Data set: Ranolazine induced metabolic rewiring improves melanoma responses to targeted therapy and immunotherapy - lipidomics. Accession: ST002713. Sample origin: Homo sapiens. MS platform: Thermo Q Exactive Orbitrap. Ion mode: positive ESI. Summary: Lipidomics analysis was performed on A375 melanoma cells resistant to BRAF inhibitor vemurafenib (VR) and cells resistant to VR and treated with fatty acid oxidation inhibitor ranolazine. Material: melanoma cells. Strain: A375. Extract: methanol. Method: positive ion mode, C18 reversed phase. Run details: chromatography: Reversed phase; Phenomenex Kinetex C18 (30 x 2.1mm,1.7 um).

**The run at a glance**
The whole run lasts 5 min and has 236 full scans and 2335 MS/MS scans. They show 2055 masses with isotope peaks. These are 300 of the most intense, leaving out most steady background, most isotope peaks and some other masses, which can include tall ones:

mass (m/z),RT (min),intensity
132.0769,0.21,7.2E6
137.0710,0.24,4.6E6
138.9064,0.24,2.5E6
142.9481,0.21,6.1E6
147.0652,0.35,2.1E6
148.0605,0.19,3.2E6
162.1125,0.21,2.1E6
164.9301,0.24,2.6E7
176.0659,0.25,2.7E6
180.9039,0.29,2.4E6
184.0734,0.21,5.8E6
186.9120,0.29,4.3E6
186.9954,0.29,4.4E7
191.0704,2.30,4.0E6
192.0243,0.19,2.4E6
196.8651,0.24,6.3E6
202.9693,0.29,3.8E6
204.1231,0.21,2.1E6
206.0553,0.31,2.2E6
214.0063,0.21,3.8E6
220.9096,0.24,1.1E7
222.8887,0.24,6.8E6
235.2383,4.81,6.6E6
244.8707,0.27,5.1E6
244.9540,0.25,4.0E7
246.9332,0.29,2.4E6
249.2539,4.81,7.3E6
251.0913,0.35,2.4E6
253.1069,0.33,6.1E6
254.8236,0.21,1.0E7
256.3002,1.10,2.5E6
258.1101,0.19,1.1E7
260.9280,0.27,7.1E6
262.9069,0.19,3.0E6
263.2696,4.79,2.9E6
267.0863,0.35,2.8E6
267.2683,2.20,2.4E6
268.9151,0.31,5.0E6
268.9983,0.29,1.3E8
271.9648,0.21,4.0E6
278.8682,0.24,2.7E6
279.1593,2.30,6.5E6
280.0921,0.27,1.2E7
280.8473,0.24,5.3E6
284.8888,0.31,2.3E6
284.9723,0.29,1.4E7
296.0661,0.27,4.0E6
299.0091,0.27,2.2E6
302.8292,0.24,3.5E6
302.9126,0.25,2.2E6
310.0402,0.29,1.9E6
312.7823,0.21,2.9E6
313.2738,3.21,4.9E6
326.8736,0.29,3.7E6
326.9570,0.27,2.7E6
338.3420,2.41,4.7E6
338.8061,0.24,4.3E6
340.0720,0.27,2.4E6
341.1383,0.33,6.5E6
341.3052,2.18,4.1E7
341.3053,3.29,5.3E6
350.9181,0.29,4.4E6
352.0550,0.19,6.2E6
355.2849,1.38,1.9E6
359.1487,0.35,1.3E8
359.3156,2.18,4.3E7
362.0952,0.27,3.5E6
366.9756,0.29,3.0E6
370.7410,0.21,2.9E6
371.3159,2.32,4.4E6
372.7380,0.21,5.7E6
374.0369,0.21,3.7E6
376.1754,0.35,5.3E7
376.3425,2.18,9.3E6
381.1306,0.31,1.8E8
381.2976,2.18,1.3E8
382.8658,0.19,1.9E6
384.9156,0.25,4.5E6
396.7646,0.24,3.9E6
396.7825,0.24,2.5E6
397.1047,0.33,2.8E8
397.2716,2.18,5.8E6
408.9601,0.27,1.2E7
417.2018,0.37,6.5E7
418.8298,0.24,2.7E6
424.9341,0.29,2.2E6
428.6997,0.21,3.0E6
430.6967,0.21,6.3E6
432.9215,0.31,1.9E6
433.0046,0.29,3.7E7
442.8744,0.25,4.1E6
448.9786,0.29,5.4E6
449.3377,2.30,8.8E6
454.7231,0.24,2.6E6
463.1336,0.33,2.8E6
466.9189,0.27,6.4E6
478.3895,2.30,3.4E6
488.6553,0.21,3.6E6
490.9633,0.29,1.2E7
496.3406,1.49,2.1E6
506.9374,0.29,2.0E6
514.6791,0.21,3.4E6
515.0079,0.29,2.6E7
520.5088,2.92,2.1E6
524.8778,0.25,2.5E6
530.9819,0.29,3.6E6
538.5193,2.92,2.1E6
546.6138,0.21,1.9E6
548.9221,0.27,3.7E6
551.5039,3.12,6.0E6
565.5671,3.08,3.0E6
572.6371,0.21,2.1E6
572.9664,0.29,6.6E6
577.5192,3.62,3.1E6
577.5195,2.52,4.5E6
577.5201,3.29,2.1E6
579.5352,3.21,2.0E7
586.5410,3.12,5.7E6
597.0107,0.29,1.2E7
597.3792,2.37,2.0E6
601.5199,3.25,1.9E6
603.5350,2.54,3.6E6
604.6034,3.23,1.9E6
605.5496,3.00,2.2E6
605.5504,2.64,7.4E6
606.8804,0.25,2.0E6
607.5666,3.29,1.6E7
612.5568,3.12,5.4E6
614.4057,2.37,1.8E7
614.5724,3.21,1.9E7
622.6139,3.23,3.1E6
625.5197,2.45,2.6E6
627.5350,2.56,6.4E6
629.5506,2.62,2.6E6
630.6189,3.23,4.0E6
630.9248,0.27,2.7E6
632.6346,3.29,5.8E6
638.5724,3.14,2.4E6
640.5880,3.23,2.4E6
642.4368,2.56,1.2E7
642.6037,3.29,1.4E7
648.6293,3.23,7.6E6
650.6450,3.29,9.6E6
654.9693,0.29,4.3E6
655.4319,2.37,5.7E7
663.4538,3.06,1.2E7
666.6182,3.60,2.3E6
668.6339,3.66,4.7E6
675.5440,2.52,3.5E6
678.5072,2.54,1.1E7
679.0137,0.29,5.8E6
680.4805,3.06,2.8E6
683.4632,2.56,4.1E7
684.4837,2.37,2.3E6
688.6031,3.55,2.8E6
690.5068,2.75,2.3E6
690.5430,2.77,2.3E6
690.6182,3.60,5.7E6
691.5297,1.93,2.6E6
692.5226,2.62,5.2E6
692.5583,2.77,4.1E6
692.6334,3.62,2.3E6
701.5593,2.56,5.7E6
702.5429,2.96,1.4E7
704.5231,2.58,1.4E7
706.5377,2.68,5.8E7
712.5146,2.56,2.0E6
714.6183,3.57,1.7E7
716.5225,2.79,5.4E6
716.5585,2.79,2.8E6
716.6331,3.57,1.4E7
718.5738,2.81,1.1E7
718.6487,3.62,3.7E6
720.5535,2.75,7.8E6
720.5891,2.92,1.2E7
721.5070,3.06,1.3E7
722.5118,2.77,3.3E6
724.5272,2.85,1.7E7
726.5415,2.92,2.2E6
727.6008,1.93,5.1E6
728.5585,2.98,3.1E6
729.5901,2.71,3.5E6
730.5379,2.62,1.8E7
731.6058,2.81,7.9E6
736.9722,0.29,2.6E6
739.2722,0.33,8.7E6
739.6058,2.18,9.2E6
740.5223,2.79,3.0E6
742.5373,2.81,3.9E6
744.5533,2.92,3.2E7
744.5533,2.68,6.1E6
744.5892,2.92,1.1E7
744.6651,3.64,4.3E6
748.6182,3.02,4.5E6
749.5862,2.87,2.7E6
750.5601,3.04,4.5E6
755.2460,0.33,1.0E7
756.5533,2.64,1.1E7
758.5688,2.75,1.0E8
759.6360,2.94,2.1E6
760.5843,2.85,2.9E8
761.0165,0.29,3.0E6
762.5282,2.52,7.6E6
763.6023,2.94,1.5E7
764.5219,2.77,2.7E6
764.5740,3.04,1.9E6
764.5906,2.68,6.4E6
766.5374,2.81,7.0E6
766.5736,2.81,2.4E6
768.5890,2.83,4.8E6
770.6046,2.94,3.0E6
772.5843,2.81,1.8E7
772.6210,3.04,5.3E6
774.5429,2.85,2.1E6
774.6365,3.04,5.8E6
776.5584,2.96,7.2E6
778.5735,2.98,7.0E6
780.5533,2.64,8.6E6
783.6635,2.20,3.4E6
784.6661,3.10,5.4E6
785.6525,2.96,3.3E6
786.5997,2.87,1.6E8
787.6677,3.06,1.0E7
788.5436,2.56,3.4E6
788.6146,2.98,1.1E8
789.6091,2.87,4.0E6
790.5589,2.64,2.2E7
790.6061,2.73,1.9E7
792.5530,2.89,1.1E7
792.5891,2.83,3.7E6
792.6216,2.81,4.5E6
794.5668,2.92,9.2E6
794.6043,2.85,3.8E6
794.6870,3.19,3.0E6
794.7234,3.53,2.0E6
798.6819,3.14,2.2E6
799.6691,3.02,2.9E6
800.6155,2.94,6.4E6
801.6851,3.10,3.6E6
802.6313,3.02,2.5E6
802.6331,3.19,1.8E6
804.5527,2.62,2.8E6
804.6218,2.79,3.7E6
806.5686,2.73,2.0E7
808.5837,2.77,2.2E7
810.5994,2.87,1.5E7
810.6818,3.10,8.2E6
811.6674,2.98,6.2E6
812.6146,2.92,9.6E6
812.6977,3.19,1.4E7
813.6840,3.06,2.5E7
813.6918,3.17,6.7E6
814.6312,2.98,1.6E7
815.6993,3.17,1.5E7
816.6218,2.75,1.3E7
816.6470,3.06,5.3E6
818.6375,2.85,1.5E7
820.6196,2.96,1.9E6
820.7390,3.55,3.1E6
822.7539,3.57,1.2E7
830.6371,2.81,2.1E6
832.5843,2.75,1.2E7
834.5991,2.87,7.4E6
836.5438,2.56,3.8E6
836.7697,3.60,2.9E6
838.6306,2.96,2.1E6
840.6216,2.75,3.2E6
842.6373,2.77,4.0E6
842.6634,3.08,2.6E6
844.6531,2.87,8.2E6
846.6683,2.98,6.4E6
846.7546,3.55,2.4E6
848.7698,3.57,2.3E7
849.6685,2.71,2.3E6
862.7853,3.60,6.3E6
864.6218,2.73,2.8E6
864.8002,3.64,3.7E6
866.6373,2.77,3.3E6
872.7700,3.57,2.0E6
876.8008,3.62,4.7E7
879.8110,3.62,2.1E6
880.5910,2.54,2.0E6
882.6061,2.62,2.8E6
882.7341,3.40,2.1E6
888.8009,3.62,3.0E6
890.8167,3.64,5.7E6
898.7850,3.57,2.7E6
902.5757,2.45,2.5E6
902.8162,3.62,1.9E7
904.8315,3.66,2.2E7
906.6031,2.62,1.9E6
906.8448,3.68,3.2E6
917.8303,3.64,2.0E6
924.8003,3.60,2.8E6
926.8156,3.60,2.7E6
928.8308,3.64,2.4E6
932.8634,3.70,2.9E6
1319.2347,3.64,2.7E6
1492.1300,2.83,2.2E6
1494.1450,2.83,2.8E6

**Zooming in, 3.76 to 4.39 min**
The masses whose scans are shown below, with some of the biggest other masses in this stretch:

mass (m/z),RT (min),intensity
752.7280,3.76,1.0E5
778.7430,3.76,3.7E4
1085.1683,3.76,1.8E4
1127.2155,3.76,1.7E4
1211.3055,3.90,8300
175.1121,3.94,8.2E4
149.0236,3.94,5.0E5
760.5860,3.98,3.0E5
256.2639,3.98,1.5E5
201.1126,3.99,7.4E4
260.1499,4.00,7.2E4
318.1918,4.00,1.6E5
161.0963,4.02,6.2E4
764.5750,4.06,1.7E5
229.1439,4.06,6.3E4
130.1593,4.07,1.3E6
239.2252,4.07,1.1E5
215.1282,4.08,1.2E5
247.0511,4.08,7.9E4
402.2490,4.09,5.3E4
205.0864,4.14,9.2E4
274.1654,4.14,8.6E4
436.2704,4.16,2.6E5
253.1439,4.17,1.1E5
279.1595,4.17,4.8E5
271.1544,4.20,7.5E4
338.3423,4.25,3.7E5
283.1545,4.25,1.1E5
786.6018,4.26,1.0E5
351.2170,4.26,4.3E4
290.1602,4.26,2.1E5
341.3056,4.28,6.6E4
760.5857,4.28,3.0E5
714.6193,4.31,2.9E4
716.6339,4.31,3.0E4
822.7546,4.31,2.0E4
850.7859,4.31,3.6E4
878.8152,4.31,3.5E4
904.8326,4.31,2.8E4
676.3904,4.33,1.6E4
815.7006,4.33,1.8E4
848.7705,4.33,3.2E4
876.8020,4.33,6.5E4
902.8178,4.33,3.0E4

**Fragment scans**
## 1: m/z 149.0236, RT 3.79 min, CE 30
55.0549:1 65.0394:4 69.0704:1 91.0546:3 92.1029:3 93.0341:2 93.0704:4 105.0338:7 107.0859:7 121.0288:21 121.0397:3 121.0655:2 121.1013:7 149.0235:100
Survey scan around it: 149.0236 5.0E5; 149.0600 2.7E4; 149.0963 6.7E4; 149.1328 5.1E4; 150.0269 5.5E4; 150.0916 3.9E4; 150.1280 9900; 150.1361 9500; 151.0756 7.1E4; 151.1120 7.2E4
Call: Ion formula C8H5O3+; adduct and structure open. May be an in-source fragment. Confidence 1.00.
Annotated peaks: 149.0235 = C8H5O3+ precursor; 121.0288 = C7H5O2+ loss of CO; 105.0338 = C7H5O+ loss of CO2; 93.0341 = C6H5O+ loss of C2O2; 65.0394 = C5H5+ loss of C3O3

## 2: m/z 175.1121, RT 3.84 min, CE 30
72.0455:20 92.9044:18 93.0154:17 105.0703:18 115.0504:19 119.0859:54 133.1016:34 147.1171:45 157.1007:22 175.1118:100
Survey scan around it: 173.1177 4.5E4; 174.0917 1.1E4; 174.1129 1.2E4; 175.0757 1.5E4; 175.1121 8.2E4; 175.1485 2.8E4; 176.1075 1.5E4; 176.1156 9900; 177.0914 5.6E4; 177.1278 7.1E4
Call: Ion formula C12H15O+; adduct and structure open. Confidence 0.99.
Annotated peaks: 175.1118 = C12H15O+ precursor; 147.1171 = C11H15+ loss of CO; 133.1016 = C10H13+ loss of C2H2O; 119.0859 = C9H11+ loss of C3H4O; 105.0703 = C8H9+ loss of C4H6O

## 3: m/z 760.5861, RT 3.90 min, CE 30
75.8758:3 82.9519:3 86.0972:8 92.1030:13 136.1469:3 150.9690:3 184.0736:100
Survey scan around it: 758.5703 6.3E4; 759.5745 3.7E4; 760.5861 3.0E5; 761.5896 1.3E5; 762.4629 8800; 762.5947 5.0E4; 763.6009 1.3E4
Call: [M+H]+ of PC 34:1, C42H82NO8P (rule-based lipid annotation). Only the total of carbons and double bonds is known.
Annotated peaks: 184.0736 = C5H15NO4P+; 86.0972 = C5H12N+

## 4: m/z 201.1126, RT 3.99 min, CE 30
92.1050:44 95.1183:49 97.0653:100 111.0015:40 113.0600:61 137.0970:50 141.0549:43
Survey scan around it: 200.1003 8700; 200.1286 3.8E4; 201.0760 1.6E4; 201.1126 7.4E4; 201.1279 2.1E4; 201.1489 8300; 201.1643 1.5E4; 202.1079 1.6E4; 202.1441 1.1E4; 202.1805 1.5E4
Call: Tentative composition C10H17O4+. Confidence 0.68. The spectrum may be mixed.
Ranked candidates for C10H16O4 [M+H]+: CC1(C)OC2OC(C3CC3)C(O)C2O1 (0.07); CC1(C)OOC2(O)C1CCC1(C)OC12 (in silico) (0.05); none of these (0.88)
Annotated peaks: 141.0549 = C7H9O3+ loss of C3H8O; 137.0970 = C9H13O+ loss of CH2O2 + H2O; 113.0600 = C6H9O2+ loss of C4H8O2; 97.0653 = C6H9O+

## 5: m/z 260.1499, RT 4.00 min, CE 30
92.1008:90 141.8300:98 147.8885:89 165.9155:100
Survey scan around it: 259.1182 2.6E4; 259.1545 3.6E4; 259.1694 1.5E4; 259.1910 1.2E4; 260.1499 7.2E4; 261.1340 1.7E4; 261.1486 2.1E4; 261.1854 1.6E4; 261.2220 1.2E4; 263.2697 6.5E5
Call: Tentative composition C12H22NO5+. Some main peaks are unassigned, so the spectrum may be mixed.

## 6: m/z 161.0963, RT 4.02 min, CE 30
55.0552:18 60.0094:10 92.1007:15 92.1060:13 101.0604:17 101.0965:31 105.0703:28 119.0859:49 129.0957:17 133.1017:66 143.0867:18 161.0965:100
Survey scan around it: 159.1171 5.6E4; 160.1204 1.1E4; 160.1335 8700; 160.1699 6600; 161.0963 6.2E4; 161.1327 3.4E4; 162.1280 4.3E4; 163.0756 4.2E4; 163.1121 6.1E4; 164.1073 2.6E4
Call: Ion formula C11H13O+; adduct and structure open. Confidence 1.00.
Annotated peaks: 161.0965 = C11H13O+ precursor; 143.0867 = C11H11+ loss of H2O; 133.1017 = C10H13+ loss of CO; 119.0859 = C9H11+ loss of C2H2O; 105.0703 = C8H9+ loss of C3H4O; 55.0552 = C4H7+

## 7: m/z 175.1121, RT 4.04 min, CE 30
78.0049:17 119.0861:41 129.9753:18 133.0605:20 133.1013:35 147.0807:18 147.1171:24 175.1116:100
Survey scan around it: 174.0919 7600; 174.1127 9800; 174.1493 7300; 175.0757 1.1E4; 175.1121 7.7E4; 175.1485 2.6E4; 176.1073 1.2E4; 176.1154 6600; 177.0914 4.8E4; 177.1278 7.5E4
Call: Tentative composition C12H15O+. Confidence 0.68.
Ranked candidates for C12H14O [M+H]+: 1,2-dimethylspiro[3.6]deca-5,7,9-trien-3-one, CC1C(=O)C2(C=CC=CC=C2)C1C (0.20); 11-methylbicyclo[4.4.1]undeca-3,7,9-trien-2-one, CC1C2C=CC=CC1C(=O)C=CC2 (0.07); 5-prop-1-en-2-ylnona-2,3,5,7-tetraenal, C=C(C)C(C=C=CC=O)=CC=CC (0.06); 2-[(1S,5S,6R)-5-tricyclo[4.4.0.01,5]dec-7-enyl]ethenone, O=C=CC12CCCC13CCC=CC23 (0.04); none of these (0.63)
Annotated peaks: 175.1116 = C12H15O+ precursor; 147.1171 = C11H15+ loss of CO; 147.0807 = C10H11O+ loss of C2H4; 133.1013 = C10H13+ loss of C2H2O; 119.0861 = C9H11+ loss of C3H4O

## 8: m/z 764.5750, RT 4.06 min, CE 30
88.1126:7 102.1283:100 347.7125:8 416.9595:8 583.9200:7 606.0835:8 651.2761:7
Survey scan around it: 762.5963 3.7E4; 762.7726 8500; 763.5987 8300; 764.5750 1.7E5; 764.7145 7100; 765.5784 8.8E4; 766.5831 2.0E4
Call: Small ions: 102.1283 C6H16N+, 88.1126 C5H14N+.

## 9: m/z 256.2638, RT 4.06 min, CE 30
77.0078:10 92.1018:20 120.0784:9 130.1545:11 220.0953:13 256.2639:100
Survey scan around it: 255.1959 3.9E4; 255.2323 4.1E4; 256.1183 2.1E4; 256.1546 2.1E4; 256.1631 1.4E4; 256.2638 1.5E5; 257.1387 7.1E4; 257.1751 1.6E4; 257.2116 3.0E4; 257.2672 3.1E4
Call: Tentative composition C16H34NO+. A better scan would help confirm this.

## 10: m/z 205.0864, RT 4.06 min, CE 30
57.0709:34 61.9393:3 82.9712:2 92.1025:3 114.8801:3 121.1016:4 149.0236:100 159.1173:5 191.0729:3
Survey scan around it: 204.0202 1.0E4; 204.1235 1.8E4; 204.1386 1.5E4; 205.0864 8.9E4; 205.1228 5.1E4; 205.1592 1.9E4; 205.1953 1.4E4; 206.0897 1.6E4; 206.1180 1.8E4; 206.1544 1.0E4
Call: Tentatively Monobutyl phthalate, CCCCOC(=O)c1ccccc1C(=O)O or a related isomer (C12H14O4, [M+H-H2O]+). Confidence 0.63. Class: Benzene and substituted derivatives. The spectrum may be mixed.
Ranked candidates for C12H14O4 [M+H-H2O]+: Monobutyl phthalate, CCCCOC(=O)c1ccccc1C(=O)O (0.48); none of these (0.52)
Annotated peaks: 149.0236 = C8H5O3+ loss of C4H8; 121.1016 = C9H13+ loss of C3O3; 57.0709 = C4H9+

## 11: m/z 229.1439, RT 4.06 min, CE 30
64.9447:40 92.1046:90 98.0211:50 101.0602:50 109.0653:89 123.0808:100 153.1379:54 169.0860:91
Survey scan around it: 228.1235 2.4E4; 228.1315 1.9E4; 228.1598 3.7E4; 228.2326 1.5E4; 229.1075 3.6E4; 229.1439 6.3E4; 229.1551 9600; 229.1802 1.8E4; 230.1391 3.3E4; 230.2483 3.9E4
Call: C12H21O4+; most likely C12H20O4 as [M+H]+. No structure assigned. A better scan would help confirm this. Confidence 0.86. The spectrum may be mixed.
Annotated peaks: 169.0860 = C9H13O3+ loss of C3H8O; 123.0808 = C8H11O+; 109.0653 = C7H9O+; 101.0602 = C5H9O2+

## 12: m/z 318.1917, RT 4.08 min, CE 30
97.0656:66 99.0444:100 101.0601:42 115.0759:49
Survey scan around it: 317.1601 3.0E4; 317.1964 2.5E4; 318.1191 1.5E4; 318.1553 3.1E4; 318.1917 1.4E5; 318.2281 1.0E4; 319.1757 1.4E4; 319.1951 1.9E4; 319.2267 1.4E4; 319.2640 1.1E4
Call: Tentative composition C15H28NO6+. A better scan would help confirm this. Confidence 0.87.
Annotated peaks: 115.0759 = C6H11O2+; 101.0601 = C5H9O2+; 99.0444 = C5H7O2+; 97.0656 = C6H9O+

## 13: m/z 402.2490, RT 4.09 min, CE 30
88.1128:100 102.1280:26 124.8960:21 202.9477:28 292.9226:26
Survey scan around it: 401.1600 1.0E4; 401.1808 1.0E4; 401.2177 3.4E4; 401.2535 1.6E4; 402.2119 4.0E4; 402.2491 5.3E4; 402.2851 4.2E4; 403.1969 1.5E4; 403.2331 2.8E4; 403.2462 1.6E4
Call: Ranked ion formulas (unconfirmed): C20H36NO7+, score 0.25. Small ions: 102.1280 C6H16N+, 88.1128 C5H14N+. The spectrum may be mixed.

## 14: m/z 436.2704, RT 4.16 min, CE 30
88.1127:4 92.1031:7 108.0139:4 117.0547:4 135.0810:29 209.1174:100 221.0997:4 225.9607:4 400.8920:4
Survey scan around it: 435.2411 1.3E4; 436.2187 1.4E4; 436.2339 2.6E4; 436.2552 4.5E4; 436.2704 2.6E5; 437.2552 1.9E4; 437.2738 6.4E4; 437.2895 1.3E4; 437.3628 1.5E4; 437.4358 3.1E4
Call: Likely CC(C)OCC(O)COc1ccc(C(C)(C)c2ccc(OCC(O)CO)cc2)cc1 (C24H34O6, [M+NH4]+). Confidence 0.77. Class: Benzene and substituted derivatives.
Ranked candidates for C24H34O6 [M+NH4]+: CC(C)OCC(O)COc1ccc(C(C)(C)c2ccc(OCC(O)CO)cc2)cc1 (0.77); none of these (0.23)
Annotated peaks: 209.1174 = C12H17O3+; 135.0810 = C9H11O+; 117.0547 = C5H9O3+

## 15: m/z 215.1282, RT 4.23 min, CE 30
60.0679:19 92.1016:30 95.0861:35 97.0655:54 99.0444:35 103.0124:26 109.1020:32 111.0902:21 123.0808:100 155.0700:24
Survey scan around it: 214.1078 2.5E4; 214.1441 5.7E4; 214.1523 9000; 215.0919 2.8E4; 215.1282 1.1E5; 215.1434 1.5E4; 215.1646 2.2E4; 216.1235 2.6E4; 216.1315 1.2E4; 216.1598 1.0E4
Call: C11H19O4+; most likely C11H18O4 as [M+H]+. No structure assigned. Confidence 0.75.
Annotated peaks: 123.0808 = C8H11O+ loss of C3H8O3; 109.1020 = C8H13+; 99.0444 = C5H7O2+; 97.0655 = C6H9O+; 95.0861 = C7H11+

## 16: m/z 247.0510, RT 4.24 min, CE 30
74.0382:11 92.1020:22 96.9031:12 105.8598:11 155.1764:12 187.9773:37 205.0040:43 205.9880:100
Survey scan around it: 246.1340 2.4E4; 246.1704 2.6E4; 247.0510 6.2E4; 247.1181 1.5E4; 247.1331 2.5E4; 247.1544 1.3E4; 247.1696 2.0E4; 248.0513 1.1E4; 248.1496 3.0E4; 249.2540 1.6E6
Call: Reads as inorganic or metal-containing ion. Confidence 0.80. The spectrum may be mixed.

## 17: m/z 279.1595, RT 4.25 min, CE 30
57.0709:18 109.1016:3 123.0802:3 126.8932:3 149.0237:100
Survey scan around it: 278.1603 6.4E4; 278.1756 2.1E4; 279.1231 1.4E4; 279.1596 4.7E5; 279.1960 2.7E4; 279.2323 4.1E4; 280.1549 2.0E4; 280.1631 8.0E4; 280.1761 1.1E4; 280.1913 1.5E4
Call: Tentatively Dibutyl phthalate, CCCCOC(=O)c1ccccc1C(=O)OCCCC or a related isomer (C16H22O4, [M+H]+). Confidence 0.52. Class: Benzene and substituted derivatives.
Ranked candidates for C16H22O4 [M+H]+: Dibutyl phthalate, CCCCOC(=O)c1ccccc1C(=O)OCCCC (0.48); Diisobutyl phthalate, CC(C)COC(=O)c1ccccc1C(=O)OCC(C)C (0.04); MEHP, CCCCC(CC)COC(=O)c1ccccc1C(=O)O (0.03); none of these (0.45)
Annotated peaks: 149.0237 = C8H5O3+; 57.0709 = C4H9+

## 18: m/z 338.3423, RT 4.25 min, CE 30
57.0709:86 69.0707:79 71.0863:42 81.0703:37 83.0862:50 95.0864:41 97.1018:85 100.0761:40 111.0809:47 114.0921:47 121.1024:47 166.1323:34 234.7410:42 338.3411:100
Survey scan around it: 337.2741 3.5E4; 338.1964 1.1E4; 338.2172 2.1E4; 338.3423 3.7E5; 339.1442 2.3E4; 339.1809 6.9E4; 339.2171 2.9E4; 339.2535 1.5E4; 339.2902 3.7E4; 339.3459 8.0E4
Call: Tentative: FA 22:1 amide (C22H43NO, [M+H]+). The chain is known only by its carbons and double bonds. Class: fatty acid amide.
Annotated peaks: 338.3411 = C22H44NO+ precursor; 121.1024 = C9H13+; 114.0921 = C6H12NO+; 111.0809 = C7H11O+; 100.0761 = C5H10NO+; 97.1018 = C7H13+; 95.0864 = C7H11+; 83.0862 = C6H11+; 81.0703 = C6H9+; 71.0863 = C5H11+; 69.0707 = C5H9+; 57.0709 = C4H9+

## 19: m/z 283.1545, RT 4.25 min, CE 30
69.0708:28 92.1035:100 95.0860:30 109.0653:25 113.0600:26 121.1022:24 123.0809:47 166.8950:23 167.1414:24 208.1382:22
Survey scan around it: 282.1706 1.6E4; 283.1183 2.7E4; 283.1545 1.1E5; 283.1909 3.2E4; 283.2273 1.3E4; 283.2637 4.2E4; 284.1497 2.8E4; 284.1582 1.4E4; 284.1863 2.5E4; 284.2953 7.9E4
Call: Tentative composition C15H23O5+. A better scan would help confirm this. Confidence 0.72. The spectrum may be mixed.
Annotated peaks: 123.0809 = C8H11O+; 121.1022 = C9H13+; 113.0600 = C6H9O2+; 109.0653 = C7H9O+; 95.0860 = C7H11+; 69.0708 = C5H9+

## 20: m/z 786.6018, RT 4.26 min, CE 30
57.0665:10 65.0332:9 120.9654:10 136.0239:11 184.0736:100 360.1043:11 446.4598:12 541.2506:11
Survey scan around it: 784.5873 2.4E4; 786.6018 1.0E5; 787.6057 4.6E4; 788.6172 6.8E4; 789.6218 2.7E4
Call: Fragments are those of a phosphatidylcholine. Mass fits PC 36:2, C44H84NO8P, as [M+H]+.
Annotated peaks: 184.0736 = C5H15NO4P+; 136.0239 = C3H6NO5+

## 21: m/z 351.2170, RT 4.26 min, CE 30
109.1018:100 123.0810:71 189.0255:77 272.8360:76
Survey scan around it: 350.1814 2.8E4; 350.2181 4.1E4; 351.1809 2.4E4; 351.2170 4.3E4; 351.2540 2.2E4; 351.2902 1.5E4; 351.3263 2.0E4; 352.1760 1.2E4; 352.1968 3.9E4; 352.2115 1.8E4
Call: Tentative composition C20H31O5+. Confidence 0.87. The spectrum may be mixed.
Annotated peaks: 123.0810 = C8H11O+; 109.1018 = C8H13+

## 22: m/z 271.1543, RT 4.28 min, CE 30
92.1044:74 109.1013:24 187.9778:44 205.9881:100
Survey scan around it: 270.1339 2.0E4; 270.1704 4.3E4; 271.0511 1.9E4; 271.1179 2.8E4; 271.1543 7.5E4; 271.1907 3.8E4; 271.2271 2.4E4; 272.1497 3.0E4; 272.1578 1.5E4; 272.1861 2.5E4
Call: Tentative composition C14H23O5+. Another ion of the same compound would help confirm this. Some main peaks are unassigned, so the spectrum may be mixed. The spectrum may be mixed.

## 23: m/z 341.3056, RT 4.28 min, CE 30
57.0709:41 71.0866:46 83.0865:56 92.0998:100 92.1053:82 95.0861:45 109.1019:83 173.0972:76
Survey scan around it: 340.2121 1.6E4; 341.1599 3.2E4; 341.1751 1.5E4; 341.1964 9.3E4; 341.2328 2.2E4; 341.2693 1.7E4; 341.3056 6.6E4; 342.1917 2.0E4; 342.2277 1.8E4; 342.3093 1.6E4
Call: Tentative composition C21H41O3+. Confidence 0.75. Class: Glycerolipids. The spectrum may be mixed.
Annotated peaks: 109.1019 = C8H13+; 95.0861 = C7H11+; 83.0865 = C6H11+; 71.0866 = C5H11+; 57.0709 = C4H9+

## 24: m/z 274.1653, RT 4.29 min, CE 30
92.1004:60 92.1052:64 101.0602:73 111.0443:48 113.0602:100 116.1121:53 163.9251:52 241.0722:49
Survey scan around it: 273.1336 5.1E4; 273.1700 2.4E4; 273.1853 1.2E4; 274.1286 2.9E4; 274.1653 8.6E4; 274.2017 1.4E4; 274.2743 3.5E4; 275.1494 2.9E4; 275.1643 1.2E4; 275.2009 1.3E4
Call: Tentative composition C13H24NO5+. The spectrum may be mixed.

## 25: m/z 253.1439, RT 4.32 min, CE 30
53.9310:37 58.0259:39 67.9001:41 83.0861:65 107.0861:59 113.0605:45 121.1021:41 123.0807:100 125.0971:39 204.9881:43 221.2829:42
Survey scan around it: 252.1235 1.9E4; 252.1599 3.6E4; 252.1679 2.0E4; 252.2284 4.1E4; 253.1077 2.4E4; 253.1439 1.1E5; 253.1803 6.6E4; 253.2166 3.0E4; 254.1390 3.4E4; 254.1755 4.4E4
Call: Tentative composition C14H21O4+. A better scan would help confirm this. Confidence 0.82. The spectrum may be mixed.
Annotated peaks: 125.0971 = C8H13O+; 123.0807 = C8H11O+; 121.1021 = C9H13+; 113.0605 = C6H9O2+; 107.0861 = C8H11+; 83.0861 = C6H11+

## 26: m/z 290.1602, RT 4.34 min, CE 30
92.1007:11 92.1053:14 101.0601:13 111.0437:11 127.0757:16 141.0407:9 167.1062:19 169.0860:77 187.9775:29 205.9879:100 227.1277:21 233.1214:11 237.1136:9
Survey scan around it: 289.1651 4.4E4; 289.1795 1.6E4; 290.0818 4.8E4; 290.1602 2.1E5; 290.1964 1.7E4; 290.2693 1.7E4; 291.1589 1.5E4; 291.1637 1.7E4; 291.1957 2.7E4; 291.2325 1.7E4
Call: Tentative composition C13H24NO6+. This spectrum alone may not be enough to confirm it.

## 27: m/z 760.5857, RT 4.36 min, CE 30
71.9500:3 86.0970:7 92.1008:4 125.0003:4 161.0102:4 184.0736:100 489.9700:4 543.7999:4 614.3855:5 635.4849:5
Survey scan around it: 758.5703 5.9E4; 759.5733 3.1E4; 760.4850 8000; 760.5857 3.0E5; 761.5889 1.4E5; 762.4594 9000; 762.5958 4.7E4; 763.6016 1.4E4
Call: Fragments are those of a phosphatidylcholine. Mass fits PC 34:1, C42H82NO8P, as [M+H]+.
Annotated peaks: 184.0736 = C5H15NO4P+; 86.0970 = C5H12N+

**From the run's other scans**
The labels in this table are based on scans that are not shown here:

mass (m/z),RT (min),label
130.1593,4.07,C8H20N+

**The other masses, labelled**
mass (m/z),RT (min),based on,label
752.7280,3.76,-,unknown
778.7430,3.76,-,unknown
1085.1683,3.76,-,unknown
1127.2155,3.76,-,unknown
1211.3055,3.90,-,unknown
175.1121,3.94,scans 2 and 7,C12H15O+
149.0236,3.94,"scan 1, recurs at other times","C8H5O3+ (perhaps background, or a peak's tail)"
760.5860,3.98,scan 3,"PC 34:1, C42H82NO8P [M+H]+"
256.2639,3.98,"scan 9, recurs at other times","tentatively C16H34NO+ (perhaps background, or a peak's tail)"
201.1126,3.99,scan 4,tentatively C10H17O4+ (the spectrum may be mixed)
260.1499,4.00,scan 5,tentatively C12H22NO5+ (the spectrum may be mixed)
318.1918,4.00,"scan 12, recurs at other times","tentatively C15H28NO6+ (perhaps background, or a peak's tail)"
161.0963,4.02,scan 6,C11H13O+
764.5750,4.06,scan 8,unknown
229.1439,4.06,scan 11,probably C12H20O4 [M+H]+ (the spectrum may be mixed)
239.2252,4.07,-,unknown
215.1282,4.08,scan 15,probably C11H18O4 [M+H]+
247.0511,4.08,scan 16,probably an inorganic or metal-containing ion
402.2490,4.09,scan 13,unknown
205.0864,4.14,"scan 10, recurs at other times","tentatively Monobutyl phthalate or an isomer, C12H14O4 [M+H-H2O]+ (the spectrum may be mixed), usually a lab contaminant (perhaps background, or a peak's tail)"
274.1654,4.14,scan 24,tentatively C13H24NO5+ (the spectrum may be mixed)
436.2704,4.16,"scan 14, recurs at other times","likely CC(C)OCC(O)COc1ccc(C(C)(C)c2ccc(OCC(O)CO)cc2)cc1, C24H34O6 [M+NH4]+, usually a lab contaminant (perhaps background, or a peak's tail)"
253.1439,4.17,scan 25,tentatively C14H21O4+ (the spectrum may be mixed)
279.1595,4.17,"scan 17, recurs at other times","tentatively Dibutyl phthalate or an isomer, C16H22O4 [M+H]+, usually a lab contaminant (perhaps background, or a peak's tail)"
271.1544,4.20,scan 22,tentatively C14H23O5+ (the spectrum may be mixed)
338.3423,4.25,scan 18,"tentatively FA 22:1 amide or an isomer, C22H43NO [M+H]+, usually a lab contaminant"
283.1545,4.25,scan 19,tentatively C15H23O5+ (the spectrum may be mixed)
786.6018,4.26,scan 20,"PC 36:2, C44H84NO8P [M+H]+"
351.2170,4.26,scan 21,tentatively C20H31O5+ (the spectrum may be mixed)
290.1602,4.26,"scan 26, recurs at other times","tentatively C13H24NO6+ (perhaps background, or a peak's tail)"
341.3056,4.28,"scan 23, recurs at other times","tentatively C21H41O3+ (the spectrum may be mixed) (perhaps background, or a peak's tail)"
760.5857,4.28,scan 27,"PC 34:1, C42H82NO8P [M+H]+"
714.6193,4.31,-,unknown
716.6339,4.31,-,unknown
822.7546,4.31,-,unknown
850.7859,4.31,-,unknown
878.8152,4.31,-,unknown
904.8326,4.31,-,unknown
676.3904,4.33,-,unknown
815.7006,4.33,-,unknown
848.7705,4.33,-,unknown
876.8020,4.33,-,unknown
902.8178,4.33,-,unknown